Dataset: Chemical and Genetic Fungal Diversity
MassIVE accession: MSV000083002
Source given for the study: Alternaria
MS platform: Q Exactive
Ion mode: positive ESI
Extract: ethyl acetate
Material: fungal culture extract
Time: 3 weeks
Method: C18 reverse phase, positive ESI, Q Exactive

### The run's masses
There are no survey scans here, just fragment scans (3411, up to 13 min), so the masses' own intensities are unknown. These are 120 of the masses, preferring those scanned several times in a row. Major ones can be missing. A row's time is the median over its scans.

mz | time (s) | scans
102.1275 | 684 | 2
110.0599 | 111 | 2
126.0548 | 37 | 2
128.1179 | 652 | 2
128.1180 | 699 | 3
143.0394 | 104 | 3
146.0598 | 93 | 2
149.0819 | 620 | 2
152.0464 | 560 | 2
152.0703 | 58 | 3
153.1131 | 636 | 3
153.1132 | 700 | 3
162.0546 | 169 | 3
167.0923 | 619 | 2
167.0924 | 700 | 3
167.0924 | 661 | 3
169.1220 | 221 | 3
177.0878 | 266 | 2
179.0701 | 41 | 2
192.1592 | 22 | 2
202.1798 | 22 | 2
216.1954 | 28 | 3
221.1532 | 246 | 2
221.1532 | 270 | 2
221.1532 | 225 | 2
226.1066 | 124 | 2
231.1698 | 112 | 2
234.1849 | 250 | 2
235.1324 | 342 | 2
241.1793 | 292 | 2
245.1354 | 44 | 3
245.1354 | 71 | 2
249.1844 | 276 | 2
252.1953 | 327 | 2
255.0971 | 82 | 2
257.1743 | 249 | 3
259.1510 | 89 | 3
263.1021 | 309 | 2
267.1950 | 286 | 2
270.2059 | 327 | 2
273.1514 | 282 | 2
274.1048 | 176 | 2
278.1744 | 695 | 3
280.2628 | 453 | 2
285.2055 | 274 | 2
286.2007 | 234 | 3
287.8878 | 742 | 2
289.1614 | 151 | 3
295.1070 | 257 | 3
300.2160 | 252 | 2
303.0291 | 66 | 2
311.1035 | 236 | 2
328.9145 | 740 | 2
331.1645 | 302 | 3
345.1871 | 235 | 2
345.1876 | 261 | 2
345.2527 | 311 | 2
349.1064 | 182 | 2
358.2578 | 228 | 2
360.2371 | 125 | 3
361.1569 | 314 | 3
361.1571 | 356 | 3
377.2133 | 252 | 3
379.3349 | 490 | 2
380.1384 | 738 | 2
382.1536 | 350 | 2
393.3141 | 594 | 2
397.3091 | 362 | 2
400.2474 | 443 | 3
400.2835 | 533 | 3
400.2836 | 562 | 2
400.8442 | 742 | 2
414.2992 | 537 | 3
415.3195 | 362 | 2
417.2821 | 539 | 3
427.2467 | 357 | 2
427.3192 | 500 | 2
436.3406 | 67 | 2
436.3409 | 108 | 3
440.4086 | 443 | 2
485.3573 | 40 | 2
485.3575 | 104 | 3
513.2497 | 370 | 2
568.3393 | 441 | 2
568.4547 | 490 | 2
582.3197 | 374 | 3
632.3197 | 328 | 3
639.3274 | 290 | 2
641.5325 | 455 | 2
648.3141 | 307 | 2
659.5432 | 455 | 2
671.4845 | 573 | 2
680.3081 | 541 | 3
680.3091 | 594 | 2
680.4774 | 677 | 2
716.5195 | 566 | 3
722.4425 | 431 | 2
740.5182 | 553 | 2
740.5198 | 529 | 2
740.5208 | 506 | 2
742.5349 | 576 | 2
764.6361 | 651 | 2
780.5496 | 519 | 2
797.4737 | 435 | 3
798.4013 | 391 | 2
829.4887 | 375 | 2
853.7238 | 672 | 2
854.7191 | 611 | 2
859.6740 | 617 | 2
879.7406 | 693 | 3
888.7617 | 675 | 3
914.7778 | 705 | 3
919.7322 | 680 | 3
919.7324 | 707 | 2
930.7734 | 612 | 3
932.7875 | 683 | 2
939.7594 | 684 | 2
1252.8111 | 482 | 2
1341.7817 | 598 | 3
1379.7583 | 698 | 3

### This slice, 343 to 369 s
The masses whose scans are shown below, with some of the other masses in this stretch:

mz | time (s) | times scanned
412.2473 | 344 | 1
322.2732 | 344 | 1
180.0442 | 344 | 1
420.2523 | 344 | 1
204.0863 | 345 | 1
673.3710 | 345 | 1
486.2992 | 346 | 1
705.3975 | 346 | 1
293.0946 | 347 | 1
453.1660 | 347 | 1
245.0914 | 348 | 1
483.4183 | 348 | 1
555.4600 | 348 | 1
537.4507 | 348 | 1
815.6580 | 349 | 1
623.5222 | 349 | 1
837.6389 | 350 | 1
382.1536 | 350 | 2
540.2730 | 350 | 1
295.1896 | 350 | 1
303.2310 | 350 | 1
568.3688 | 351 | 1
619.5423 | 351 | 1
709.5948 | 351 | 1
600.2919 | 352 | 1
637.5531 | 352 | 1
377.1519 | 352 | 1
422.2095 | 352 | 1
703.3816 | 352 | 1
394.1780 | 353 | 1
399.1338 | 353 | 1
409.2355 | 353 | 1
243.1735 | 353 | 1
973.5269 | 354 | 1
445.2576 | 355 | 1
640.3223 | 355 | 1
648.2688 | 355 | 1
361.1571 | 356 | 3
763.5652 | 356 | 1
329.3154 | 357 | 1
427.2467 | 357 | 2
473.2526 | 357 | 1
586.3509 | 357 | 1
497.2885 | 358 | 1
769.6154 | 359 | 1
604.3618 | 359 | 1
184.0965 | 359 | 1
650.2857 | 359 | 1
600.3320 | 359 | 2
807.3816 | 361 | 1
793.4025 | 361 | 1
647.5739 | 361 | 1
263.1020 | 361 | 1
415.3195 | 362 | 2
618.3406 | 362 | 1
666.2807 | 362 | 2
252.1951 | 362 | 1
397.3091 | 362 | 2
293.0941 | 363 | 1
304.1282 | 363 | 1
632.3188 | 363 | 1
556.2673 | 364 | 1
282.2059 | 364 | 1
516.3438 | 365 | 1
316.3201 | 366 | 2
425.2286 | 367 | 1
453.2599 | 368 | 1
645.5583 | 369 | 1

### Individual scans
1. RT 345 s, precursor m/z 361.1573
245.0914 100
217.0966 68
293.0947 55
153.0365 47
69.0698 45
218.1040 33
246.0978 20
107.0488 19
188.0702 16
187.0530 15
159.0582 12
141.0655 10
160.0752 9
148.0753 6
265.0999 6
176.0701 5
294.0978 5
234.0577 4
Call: Fusaperazine E, C19H24N2O3S, [M+H]+, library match (level 2). SMILES CSC1C(=O)N(C)C(=Cc2ccc(OCC=C(C)C)cc2)C(=O)N1C Regioisomers cannot be ruled out by MS2. Belongs to Carboxylic acids and derivatives.
Peak formulas, by exact mass:
m/z 69.0698 C5H9+
m/z 107.0488 C7H7O+
m/z 141.0655 C6H9N2O2+
m/z 148.0753 C9H10NO+
m/z 153.0365 C8H9OS+
m/z 159.0582 C6H11N2OS+
m/z 160.0752 C10H10NO+
m/z 176.0701 C10H10NO2+
m/z 188.0702 C11H10NO2+
m/z 217.0966 C12H13N2O2+
m/z 218.1040 C12H14N2O2+•
m/z 234.0577 C12H12NO2S+
m/z 245.0914 C13H13N2O3+
m/z 265.0999 C13H17N2O2S+ (C6H8O lost)
m/z 293.0947 C14H17N2O3S+ (C5H8 lost)

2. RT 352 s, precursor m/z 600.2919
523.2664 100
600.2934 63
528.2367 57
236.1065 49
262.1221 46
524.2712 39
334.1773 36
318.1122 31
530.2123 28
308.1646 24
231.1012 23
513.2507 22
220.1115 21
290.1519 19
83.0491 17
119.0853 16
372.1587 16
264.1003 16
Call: Low-mass fragments fit 119.0853 C9H11+, 83.0491 C5H7O+. Ranked ion formulas (unconfirmed): C34H43NNaO7+ 0.08. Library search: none.

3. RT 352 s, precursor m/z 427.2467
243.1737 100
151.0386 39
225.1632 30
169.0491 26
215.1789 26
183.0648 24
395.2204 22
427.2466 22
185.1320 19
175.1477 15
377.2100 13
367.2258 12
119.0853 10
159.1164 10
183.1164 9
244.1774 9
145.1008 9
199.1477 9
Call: The ion is C26H35O5+.
Peak formulas, by exact mass:
m/z 119.0853 C9H11+
m/z 145.1008 C11H13+
m/z 151.0386 C8H7O3+
m/z 159.1164 C12H15+
m/z 169.0491 C8H9O4+
m/z 175.1477 C13H19+
m/z 183.0648 C9H11O4+
m/z 183.1164 C14H15+
m/z 185.1320 C14H17+
m/z 199.1477 C15H19+
m/z 215.1789 C16H23+
m/z 225.1632 C17H21+
m/z 243.1737 C17H23O+
m/z 367.2258 C24H31O3+ (C2H4O2 lost)
m/z 377.2100 C25H29O3+
m/z 395.2204 C25H31O4+ (CH4O lost)
m/z 427.2466 C26H35O5+ precursor

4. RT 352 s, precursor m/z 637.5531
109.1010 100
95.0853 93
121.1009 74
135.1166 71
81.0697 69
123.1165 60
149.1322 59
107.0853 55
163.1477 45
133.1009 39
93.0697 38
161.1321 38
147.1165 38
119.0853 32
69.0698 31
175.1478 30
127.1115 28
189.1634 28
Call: Ranked ion formulas (unconfirmed): C43H73O3+ 0.78. The first would be C43H72O3 as [M+H]+. Assuming C43H73O3+: fragments: 189.1634 C14H21+, 175.1478 C13H19+, 163.1477 C12H19+, 161.1321 C12H17+, 149.1322 C11H17+, 147.1165 C11H15+, 135.1166 C10H15+, 133.1009 C10H13+, 127.1115 C8H15O+, 123.1165 C9H15+, 121.1009 C9H13+, 119.0853 C9H11+, 109.1010 C8H13+, 107.0853 C8H11+, 95.0853 C7H11+, 93.0697 C7H9+, 81.0697 C6H9+, 69.0698 C5H9+. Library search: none.

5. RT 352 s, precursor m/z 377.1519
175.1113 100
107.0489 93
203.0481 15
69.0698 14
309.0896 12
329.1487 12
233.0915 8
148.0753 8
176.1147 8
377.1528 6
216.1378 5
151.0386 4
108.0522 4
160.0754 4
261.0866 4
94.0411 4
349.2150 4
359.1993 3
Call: Neutral losses: CH4S to 329.1487, C5H8 to 309.0896. Ranked ion formulas (unconfirmed): C19H25N2O4S+ 0.75. The first would be C19H24N2O4S as [M+H]+. Assuming C19H25N2O4S+: assigned ions: 329.1487 C18H21N2O4+, 309.0896 C14H17N2O4S+, 233.0915 C12H13N2O3+, 216.1378 C14H18NO+, 175.1113 C12H15O+, 160.0754 C10H10NO+, 151.0386 C8H7O3+, 148.0753 C9H10NO+, 107.0489 C7H7O+, 69.0698 C5H9+. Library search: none.

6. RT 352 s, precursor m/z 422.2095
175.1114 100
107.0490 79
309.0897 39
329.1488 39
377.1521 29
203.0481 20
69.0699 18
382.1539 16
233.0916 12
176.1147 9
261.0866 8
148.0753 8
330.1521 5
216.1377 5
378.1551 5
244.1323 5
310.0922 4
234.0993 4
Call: Neutral losses: C2H7N to 377.1521. Low-mass fragments fit 107.0490 C7H7O+, 69.0699 C5H9+. Ranked ion formulas (unconfirmed): C21H32N3O4S+ 0.37. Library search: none.

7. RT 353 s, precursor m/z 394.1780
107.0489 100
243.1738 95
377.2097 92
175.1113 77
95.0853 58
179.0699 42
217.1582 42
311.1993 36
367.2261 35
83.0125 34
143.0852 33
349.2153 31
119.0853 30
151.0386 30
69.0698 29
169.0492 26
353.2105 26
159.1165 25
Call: Low-mass fragments fit 169.0492 C8H9O4+, 159.1165 C12H15+, 143.0852 C11H11+, 119.0853 C9H11+, 107.0489 C7H7O+, 95.0853 C7H11+, 83.0125 C4H3O2+, 69.0698 C5H9+. No confident formula. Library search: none.

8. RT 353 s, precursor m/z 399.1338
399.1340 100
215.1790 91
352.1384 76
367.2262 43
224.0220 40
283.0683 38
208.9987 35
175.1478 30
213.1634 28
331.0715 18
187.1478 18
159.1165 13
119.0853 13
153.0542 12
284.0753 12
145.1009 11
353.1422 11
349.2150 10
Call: Neutral losses: C5H8 to 331.0715. Low-mass fragments fit 159.1165 C12H15+, 153.0542 C8H9O3+, 145.1009 C11H13+, 119.0853 C9H11+. No confident formula. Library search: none.

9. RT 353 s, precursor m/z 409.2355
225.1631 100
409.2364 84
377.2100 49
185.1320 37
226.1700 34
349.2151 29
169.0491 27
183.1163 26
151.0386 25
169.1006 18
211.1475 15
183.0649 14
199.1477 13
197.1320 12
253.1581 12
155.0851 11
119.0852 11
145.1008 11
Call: Best ion formula, uncertain: C26H33O4+.
Peak formulas, by exact mass:
m/z 119.0852 C9H11+
m/z 145.1008 C11H13+
m/z 151.0386 C8H7O3+
m/z 155.0851 C12H11+
m/z 169.0491 C8H9O4+
m/z 169.1006 C13H13+
m/z 183.0649 C9H11O4+
m/z 183.1163 C14H15+
m/z 185.1320 C14H17+
m/z 197.1320 C15H17+
m/z 199.1477 C15H19+
m/z 211.1475 C16H19+
m/z 225.1631 C17H21+
m/z 253.1581 C18H21O+
m/z 349.2151 C24H29O2+ (C2H4O2 lost)
m/z 377.2100 C25H29O3+ (CH4O lost)
m/z 409.2364 C26H33O4+ precursor

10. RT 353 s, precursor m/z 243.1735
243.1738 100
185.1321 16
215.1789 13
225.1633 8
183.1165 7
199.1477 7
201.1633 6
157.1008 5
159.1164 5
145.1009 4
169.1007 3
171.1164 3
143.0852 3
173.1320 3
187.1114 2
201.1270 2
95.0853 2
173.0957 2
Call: The ion is C17H23O+.
Peak formulas, by exact mass:
m/z 95.0853 C7H11+
m/z 143.0852 C11H11+
m/z 145.1009 C11H13+ (C6H10O lost)
m/z 157.1008 C12H13+ (C5H10O lost)
m/z 159.1164 C12H15+ (C5H8O lost)
m/z 169.1007 C13H13+ (C4H10O lost)
m/z 171.1164 C13H15+ (C4H8O lost)
m/z 173.0957 C12H13O+ (C5H10 lost)
m/z 173.1320 C13H17+ (C4H6O lost)
m/z 183.1165 C14H15+ (C3H8O lost)
m/z 185.1321 C14H17+ (C3H6O lost)
m/z 187.1114 C13H15O+ (C4H8 lost)
m/z 199.1477 C15H19+ (C2H4O lost)
m/z 201.1270 C14H17O+ (C3H6 lost)
m/z 201.1633 C15H21+ (C2H2O lost)
m/z 215.1789 C16H23+ (CO lost)
m/z 225.1633 C17H21+ (H2O lost)
m/z 243.1738 C17H23O+ precursor

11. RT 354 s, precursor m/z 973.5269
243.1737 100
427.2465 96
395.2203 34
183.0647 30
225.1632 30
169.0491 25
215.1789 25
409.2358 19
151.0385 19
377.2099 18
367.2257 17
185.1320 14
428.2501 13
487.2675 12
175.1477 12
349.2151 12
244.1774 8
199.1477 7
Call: Best ion formula, uncertain: C46H84N2NaO14P2+. This ion alone may not settle the call.
Peak formulas, by exact mass:
m/z 175.1477 C13H19+
m/z 215.1789 C16H23+

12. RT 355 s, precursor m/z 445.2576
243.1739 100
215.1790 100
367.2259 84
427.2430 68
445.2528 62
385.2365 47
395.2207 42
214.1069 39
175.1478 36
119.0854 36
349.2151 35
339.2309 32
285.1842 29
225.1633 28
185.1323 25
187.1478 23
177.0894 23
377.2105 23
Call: Neutral losses: C2H4O2 to 385.2365. Ranked ion formulas (unconfirmed): C26H37O6+ 0.86. Assuming C26H37O6+: fragment formulas: 395.2207 C25H31O4+, 385.2365 C24H33O4+, 377.2105 C25H29O3+, 367.2259 C24H31O3+, 349.2151 C24H29O2+, 339.2309 C23H31O2+, 285.1842 C19H25O2+, 243.1739 C17H23O+, 225.1633 C17H21+, 215.1790 C16H23+, 187.1478 C14H19+, 185.1323 C14H17+, 175.1478 C13H19+, 119.0854 C9H11+. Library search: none.

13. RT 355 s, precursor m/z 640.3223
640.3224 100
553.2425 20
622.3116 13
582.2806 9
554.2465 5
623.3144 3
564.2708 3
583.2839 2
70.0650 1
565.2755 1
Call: Best ion formula, uncertain: C37H47NNaO7+. This ion alone may not settle the call.
Peak formulas, by exact mass:
m/z 553.2425 C32H36NNaO6+•
m/z 564.2708 C34H39NNaO5+ (C3H8O2 lost)
m/z 582.2806 C34H41NNaO6+ (C3H6O lost)
m/z 622.3116 C37H45NNaO6+ (H2O lost)
m/z 640.3224 C37H47NNaO7+ precursor

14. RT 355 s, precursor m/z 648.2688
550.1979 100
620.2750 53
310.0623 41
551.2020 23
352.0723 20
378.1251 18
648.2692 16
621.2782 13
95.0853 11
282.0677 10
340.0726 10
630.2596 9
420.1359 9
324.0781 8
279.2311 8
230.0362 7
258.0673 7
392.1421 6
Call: Neutral losses: CO to 620.2750. Ranked ion formulas (unconfirmed): C38H38N3O7+ 0.71. The first would be C38H37N3O7 as [M+H]+. Assuming C38H38N3O7+: assigned ions: 630.2596 C38H36N3O6+, 620.2750 C37H38N3O6+, 392.1421 C30H18N+, 95.0853 C7H11+. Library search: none.

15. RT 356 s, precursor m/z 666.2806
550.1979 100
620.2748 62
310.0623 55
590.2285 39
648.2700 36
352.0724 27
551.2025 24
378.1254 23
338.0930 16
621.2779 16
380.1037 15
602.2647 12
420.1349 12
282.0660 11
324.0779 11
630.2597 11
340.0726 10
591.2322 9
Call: Level 4: C35H40FN3O9 | [M+H]+.
Peak formulas, by exact mass:
m/z 310.0623 C16H9FN3O3+
m/z 324.0779 C17H11FN3O3+
m/z 338.0930 C18H13FN3O3+
m/z 340.0726 C17H11FN3O4+
m/z 352.0724 C18H11FN3O4+
m/z 380.1037 C20H15FN3O4+
m/z 420.1349 C23H19FN3O4+
m/z 550.1979 C29H29FN3O7+
m/z 590.2285 C32H33FN3O7+ (C3H8O2 lost)
m/z 602.2647 C34H37FN3O6+ (CH2O2 + H2O lost)
m/z 620.2748 C34H39FN3O7+ (CH2O2 lost)
m/z 630.2597 C35H37FN3O7+ (2 H2O lost)
m/z 648.2700 C35H39FN3O8+ (H2O lost)

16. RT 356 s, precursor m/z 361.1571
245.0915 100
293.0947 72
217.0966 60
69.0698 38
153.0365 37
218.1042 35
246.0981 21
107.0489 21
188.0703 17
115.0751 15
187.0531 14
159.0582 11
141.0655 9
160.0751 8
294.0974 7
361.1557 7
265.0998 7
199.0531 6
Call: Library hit: Fusaperazine E; C19H24N2O3S; [M+H]+; CSC1C(=O)N(C)C(=Cc2ccc(OCC=C(C)C)cc2)C(=O)N1C.
Peak formulas, by exact mass:
m/z 69.0698 C5H9+
m/z 107.0489 C7H7O+
m/z 141.0655 C6H9N2O2+
m/z 153.0365 C8H9OS+
m/z 159.0582 C6H11N2OS+
m/z 160.0751 C10H10NO+
m/z 188.0703 C11H10NO2+
m/z 217.0966 C12H13N2O2+
m/z 218.1042 C12H14N2O2+•
m/z 245.0915 C13H13N2O3+
m/z 265.0998 C13H17N2O2S+ (C6H8O lost)
m/z 293.0947 C14H17N2O3S+ (C5H8 lost)
m/z 361.1557 C19H25N2O3S+ precursor

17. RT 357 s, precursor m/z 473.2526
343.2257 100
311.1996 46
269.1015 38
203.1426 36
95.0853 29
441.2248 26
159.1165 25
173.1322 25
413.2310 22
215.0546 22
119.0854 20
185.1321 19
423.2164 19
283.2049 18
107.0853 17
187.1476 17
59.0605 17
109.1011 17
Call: The ion is C27H37O7+.
Peak formulas, by exact mass:
m/z 95.0853 C7H11+
m/z 107.0853 C8H11+
m/z 109.1011 C8H13+
m/z 119.0854 C9H11+
m/z 159.1165 C12H15+
m/z 173.1322 C13H17+
m/z 185.1321 C14H17+
m/z 187.1476 C14H19+
m/z 203.1426 C14H19O+
m/z 215.0546 C9H11O6+
m/z 269.1015 C13H17O6+
m/z 283.2049 C20H27O+
m/z 311.1996 C21H27O2+
m/z 343.2257 C22H31O3+
m/z 413.2310 C25H33O5+ (C2H4O2 lost)
m/z 423.2164 C26H31O5+
m/z 441.2248 C26H33O6+ (CH4O lost)

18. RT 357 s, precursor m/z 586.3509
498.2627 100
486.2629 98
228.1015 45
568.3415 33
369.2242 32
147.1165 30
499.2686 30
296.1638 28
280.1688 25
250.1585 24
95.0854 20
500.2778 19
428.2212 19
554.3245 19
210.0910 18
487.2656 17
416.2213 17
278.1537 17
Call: Best ion formula, uncertain: C37H48NO5+. This ion alone may not settle the call.
Peak formulas, by exact mass:
m/z 95.0854 C7H11+
m/z 147.1165 C11H15+
m/z 210.0910 C14H12NO+
m/z 228.1015 C14H14NO2+
m/z 250.1585 C18H20N+
m/z 278.1537 C19H20NO+
m/z 280.1688 C19H22NO+
m/z 296.1638 C19H22NO2+
m/z 416.2213 C27H30NO3+
m/z 428.2212 C28H30NO3+
m/z 486.2629 C31H36NO4+
m/z 498.2627 C32H36NO4+ (C5H12O lost)
m/z 500.2778 C32H38NO4+ (C5H10O lost)
m/z 554.3245 C36H44NO4+ (CH4O lost)
m/z 568.3415 C37H46NO4+ (H2O lost)

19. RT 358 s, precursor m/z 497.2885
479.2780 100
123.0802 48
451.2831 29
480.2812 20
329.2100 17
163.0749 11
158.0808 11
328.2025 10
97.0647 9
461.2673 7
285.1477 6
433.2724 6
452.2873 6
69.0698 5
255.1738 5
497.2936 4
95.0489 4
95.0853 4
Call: The ion is C30H41O6+.
Peak formulas, by exact mass:
m/z 69.0698 C5H9+
m/z 97.0647 C6H9O+
m/z 123.0802 C8H11O+
m/z 163.0749 C10H11O2+
m/z 255.1738 C18H23O+
m/z 285.1477 C18H21O3+
m/z 329.2100 C21H29O3+
m/z 433.2724 C29H37O3+ (CH2O2 + H2O lost)
m/z 451.2831 C29H39O4+ (CH2O2 lost)
m/z 461.2673 C30H37O4+ (2 H2O lost)
m/z 479.2780 C30H39O5+ (H2O lost)
m/z 497.2936 C30H41O6+ precursor

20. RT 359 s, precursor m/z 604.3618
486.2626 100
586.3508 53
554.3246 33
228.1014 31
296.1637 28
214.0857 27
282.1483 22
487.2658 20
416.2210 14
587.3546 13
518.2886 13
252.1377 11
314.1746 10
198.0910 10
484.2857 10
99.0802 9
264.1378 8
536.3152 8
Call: Best ion formula, uncertain: C37H50NO6+.
Peak formulas, by exact mass:
m/z 99.0802 C6H11O+
m/z 198.0910 C13H12NO+
m/z 214.0857 C13H12NO2+
m/z 228.1014 C14H14NO2+
m/z 252.1377 C17H18NO+
m/z 264.1378 C18H18NO+
m/z 282.1483 C18H20NO2+
m/z 296.1637 C19H22NO2+
m/z 314.1746 C19H24NO3+
m/z 416.2210 C27H30NO3+
m/z 486.2626 C31H36NO4+
m/z 518.2886 C32H40NO5+ (C5H10O lost)
m/z 536.3152 C36H42NO3+
m/z 554.3246 C36H44NO4+
m/z 586.3508 C37H48NO5+ (H2O lost)

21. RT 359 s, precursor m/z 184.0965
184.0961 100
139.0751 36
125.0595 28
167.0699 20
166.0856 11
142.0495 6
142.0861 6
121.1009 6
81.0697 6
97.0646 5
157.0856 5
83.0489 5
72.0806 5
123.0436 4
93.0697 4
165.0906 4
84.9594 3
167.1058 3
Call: Ion C9H14NO3+, likely [M+H]+ of C9H13NO3; structure open.
Peak formulas, by exact mass:
m/z 72.0806 C4H10N+
m/z 81.0697 C6H9+
m/z 83.0489 C5H7O+
m/z 93.0697 C7H9+ (C2H5NO3 lost)
m/z 97.0646 C6H9O+ (C3H5NO2 lost)
m/z 123.0436 C7H7O2+ (C2H7NO lost)
m/z 125.0595 C7H9O2+ (C2H5NO lost)
m/z 139.0751 C8H11O2+ (CH3NO lost)
m/z 142.0495 C6H8NO3+ (C3H6 lost)
m/z 142.0861 C7H12NO2+ (C2H2O lost)
m/z 157.0856 C8H13O3+ (HCN lost)
m/z 166.0856 C9H12NO2+ (H2O lost)
m/z 167.0699 C9H11O3+ (NH3 lost)
m/z 184.0961 C9H14NO3+ precursor
Structure candidates for C9H13NO3 [M+H]+, most likely first:
3-Aipta, CC(=O)C1=C(O)C(C(C)C)NC1=O (20%)
something else (80%)

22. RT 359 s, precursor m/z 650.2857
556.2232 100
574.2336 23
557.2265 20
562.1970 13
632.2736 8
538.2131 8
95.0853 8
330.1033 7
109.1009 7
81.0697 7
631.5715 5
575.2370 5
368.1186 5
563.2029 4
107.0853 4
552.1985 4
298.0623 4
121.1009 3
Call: Low-mass fragments fit 109.1009 C8H13+, 95.0853 C7H11+, 81.0697 C6H9+. No confident formula. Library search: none.

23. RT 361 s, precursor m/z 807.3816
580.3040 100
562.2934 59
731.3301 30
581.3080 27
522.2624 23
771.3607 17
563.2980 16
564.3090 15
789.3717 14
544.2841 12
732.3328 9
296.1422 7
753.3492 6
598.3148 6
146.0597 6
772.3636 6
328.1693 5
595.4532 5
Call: Neutral losses: H2O to 789.3717, 2 H2O to 771.3607. No confident formula. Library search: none.

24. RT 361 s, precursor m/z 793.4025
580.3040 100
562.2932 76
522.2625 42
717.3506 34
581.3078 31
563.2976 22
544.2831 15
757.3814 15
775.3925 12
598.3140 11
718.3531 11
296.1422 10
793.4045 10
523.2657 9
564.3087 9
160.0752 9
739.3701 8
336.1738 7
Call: Neutral losses: H2O to 775.3925, 2 H2O to 757.3814. No confident formula. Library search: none.

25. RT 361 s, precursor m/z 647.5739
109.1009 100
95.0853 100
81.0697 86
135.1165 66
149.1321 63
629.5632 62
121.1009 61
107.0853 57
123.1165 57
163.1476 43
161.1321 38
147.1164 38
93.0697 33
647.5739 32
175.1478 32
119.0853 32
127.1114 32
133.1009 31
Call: Best ion formula, uncertain: C45H75O2+. Class: Steroids and steroid derivatives.
Peak formulas, by exact mass:
m/z 81.0697 C6H9+
m/z 93.0697 C7H9+
m/z 95.0853 C7H11+
m/z 107.0853 C8H11+
m/z 109.1009 C8H13+
m/z 119.0853 C9H11+
m/z 121.1009 C9H13+
m/z 123.1165 C9H15+
m/z 127.1114 C8H15O+
m/z 133.1009 C10H13+
m/z 135.1165 C10H15+
m/z 147.1164 C11H15+
m/z 149.1321 C11H17+
m/z 161.1321 C12H17+
m/z 163.1476 C12H19+
m/z 175.1478 C13H19+
m/z 629.5632 C45H73O+ (H2O lost)
m/z 647.5739 C45H75O2+ precursor

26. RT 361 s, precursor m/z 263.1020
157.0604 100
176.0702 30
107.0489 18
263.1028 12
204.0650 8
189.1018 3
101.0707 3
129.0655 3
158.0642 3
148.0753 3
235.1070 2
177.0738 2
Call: The ion is C13H15N2O4+.
Peak formulas, by exact mass:
m/z 107.0489 C7H7O+
m/z 157.0604 C6H9N2O3+
m/z 176.0702 C10H10NO2+ (C3H5NO2 lost)
m/z 204.0650 C11H10NO3+ (C2H5NO lost)
m/z 263.1028 C13H15N2O4+ precursor

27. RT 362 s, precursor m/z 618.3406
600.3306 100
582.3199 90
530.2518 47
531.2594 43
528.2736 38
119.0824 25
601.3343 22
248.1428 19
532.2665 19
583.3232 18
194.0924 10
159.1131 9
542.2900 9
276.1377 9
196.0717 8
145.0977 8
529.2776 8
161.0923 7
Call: Ion C37H48NO7+, likely [M+H]+ of C37H47NO7; structure open.
Peak formulas, by exact mass:
m/z 194.0924 C11H14O3+•
m/z 248.1428 C18H18N+
m/z 276.1377 C19H18NO+
m/z 528.2736 C33H38NO5+ (C4H10O2 lost)
m/z 530.2518 C32H36NO6+ (C5H12O lost)
m/z 531.2594 C32H37NO6+•
m/z 532.2665 C32H38NO6+ (C5H10O lost)
m/z 542.2900 C34H40NO5+ (C3H8O2 lost)
m/z 582.3199 C37H44NO5+ (2 H2O lost)
m/z 600.3306 C37H46NO6+ (H2O lost)

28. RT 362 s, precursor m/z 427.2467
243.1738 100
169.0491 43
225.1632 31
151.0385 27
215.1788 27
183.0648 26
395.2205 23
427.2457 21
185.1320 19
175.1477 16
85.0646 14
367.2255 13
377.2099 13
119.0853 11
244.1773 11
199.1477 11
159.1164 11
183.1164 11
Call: The ion is C26H35O5+.
Peak formulas, by exact mass:
m/z 85.0646 C5H9O+
m/z 119.0853 C9H11+
m/z 151.0385 C8H7O3+
m/z 159.1164 C12H15+
m/z 169.0491 C8H9O4+
m/z 175.1477 C13H19+
m/z 183.0648 C9H11O4+
m/z 183.1164 C14H15+
m/z 185.1320 C14H17+
m/z 199.1477 C15H19+
m/z 215.1788 C16H23+
m/z 225.1632 C17H21+
m/z 243.1738 C17H23O+
m/z 367.2255 C24H31O3+ (C2H4O2 lost)
m/z 377.2099 C25H29O3+
m/z 395.2205 C25H31O4+ (CH4O lost)
m/z 427.2457 C26H35O5+ precursor

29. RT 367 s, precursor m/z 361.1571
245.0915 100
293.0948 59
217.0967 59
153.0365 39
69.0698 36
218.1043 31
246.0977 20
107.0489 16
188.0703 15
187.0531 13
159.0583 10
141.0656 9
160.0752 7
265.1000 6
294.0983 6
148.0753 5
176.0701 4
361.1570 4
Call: Fusaperazine E, C19H24N2O3S, [M+H]+, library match (level 2). SMILES CSC1C(=O)N(C)C(=Cc2ccc(OCC=C(C)C)cc2)C(=O)N1C. Compound class: Organic acids and derivatives / Carboxylic acids and derivatives.
Peak formulas, by exact mass:
m/z 69.0698 C5H9+
m/z 107.0489 C7H7O+
m/z 141.0656 C6H9N2O2+
m/z 148.0753 C9H10NO+
m/z 153.0365 C8H9OS+
m/z 159.0583 C6H11N2OS+
m/z 160.0752 C10H10NO+
m/z 176.0701 C10H10NO2+
m/z 188.0703 C11H10NO2+
m/z 217.0967 C12H13N2O2+
m/z 218.1043 C12H14N2O2+•
m/z 245.0915 C13H13N2O3+
m/z 265.1000 C13H17N2O2S+ (C6H8O lost)
m/z 293.0948 C14H17N2O3S+ (C5H8 lost)
m/z 361.1570 C19H25N2O3S+ precursor

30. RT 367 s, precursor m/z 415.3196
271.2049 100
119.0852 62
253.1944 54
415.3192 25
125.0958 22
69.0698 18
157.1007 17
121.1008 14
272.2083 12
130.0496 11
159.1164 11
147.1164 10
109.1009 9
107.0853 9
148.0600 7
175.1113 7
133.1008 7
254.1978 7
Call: C27H42O3, [M+H]+: diosgenin or an isomer (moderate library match). CC1CCC2(OC1)OC1CC3C4CC=C5CC(O)CCC5(C)C4CCC3(C)C1C2C. Compound class: Lipids and lipid-like molecules > Prenol lipids.
Peak formulas, by exact mass:
m/z 107.0853 C8H11+
m/z 109.1009 C8H13+
m/z 119.0852 C9H11+
m/z 121.1008 C9H13+
m/z 125.0958 C8H13O+
m/z 133.1008 C10H13+
m/z 147.1164 C11H15+
m/z 157.1007 C12H13+
m/z 159.1164 C12H15+
m/z 175.1113 C12H15O+
m/z 253.1944 C19H25+
m/z 271.2049 C19H27O+
m/z 415.3192 C27H43O3+ precursor

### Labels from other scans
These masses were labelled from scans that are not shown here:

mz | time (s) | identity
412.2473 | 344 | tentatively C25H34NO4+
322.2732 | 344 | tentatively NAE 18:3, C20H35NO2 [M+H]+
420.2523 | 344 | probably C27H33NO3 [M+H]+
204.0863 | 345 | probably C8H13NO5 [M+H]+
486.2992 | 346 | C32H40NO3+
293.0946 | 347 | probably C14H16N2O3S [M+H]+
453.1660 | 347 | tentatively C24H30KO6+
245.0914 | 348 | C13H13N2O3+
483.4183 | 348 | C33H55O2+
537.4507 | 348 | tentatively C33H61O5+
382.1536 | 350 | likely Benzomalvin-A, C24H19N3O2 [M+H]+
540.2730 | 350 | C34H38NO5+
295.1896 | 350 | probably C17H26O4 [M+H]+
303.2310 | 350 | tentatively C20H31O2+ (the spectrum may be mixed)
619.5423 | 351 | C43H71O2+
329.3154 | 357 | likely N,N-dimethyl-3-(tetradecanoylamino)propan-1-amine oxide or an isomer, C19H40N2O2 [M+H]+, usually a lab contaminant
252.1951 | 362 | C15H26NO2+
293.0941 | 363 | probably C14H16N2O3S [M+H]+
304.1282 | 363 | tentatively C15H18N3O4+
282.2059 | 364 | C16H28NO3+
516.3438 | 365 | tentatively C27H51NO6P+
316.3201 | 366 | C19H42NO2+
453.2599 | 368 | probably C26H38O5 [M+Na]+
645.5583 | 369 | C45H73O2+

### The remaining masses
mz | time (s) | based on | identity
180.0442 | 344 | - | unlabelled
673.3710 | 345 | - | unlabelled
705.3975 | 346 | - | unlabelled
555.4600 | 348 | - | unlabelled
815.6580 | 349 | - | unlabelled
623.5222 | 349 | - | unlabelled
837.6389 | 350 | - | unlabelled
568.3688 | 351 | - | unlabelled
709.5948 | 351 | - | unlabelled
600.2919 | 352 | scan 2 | unlabelled
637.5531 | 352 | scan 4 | unlabelled
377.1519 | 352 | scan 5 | unlabelled
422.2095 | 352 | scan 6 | unlabelled
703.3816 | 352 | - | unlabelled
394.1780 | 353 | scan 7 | unlabelled
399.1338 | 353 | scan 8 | unlabelled
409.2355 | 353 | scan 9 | tentatively C26H33O4+
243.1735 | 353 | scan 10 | C17H23O+
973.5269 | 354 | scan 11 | tentatively C46H84N2NaO14P2+
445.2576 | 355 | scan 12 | unlabelled
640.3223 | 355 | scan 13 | tentatively C37H47NNaO7+
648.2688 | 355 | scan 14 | unlabelled
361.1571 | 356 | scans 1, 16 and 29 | putatively Fusaperazine E, C19H24N2O3S [M+H]+
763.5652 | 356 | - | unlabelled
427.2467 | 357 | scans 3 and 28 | C26H35O5+
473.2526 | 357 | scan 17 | C27H37O7+
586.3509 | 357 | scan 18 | tentatively C37H48NO5+
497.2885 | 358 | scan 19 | C30H41O6+
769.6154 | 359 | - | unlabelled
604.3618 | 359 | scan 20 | tentatively C37H50NO6+
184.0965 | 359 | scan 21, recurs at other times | probably C9H13NO3 [M+H]+ (perhaps background, or a peak's tail)
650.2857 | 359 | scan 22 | unlabelled
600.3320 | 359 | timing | probably [M+H-H2O]+ of the molecule that gives 618.3406 (C37H47NO7)
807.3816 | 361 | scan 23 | unlabelled
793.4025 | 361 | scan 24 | unlabelled
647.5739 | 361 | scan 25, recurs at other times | tentatively C45H75O2+ (perhaps background, or a peak's tail)
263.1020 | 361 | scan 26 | C13H15N2O4+
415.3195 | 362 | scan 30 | tentatively diosgenin or an isomer, C27H42O3 [M+H]+
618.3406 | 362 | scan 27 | probably C37H47NO7 [M+H]+
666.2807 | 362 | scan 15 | probably C35H40FN3O9 [M+H]+
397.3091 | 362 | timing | probably [M+H-H2O]+ of the molecule that gives 415.3195 (tentatively diosgenin or an isomer)
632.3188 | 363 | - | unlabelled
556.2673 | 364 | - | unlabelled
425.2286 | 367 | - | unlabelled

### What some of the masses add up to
- At 362 s, 2 masses probably come from one molecule, tentatively diosgenin or an isomer (C27H42O3): 415.3195 [M+H]+ and 397.3091 [M+H-H2O]+.
- At 362 s, 2 masses probably come from one molecule, C37H47NO7: 618.3406 [M+H]+ and 600.3320 [M+H-H2O]+.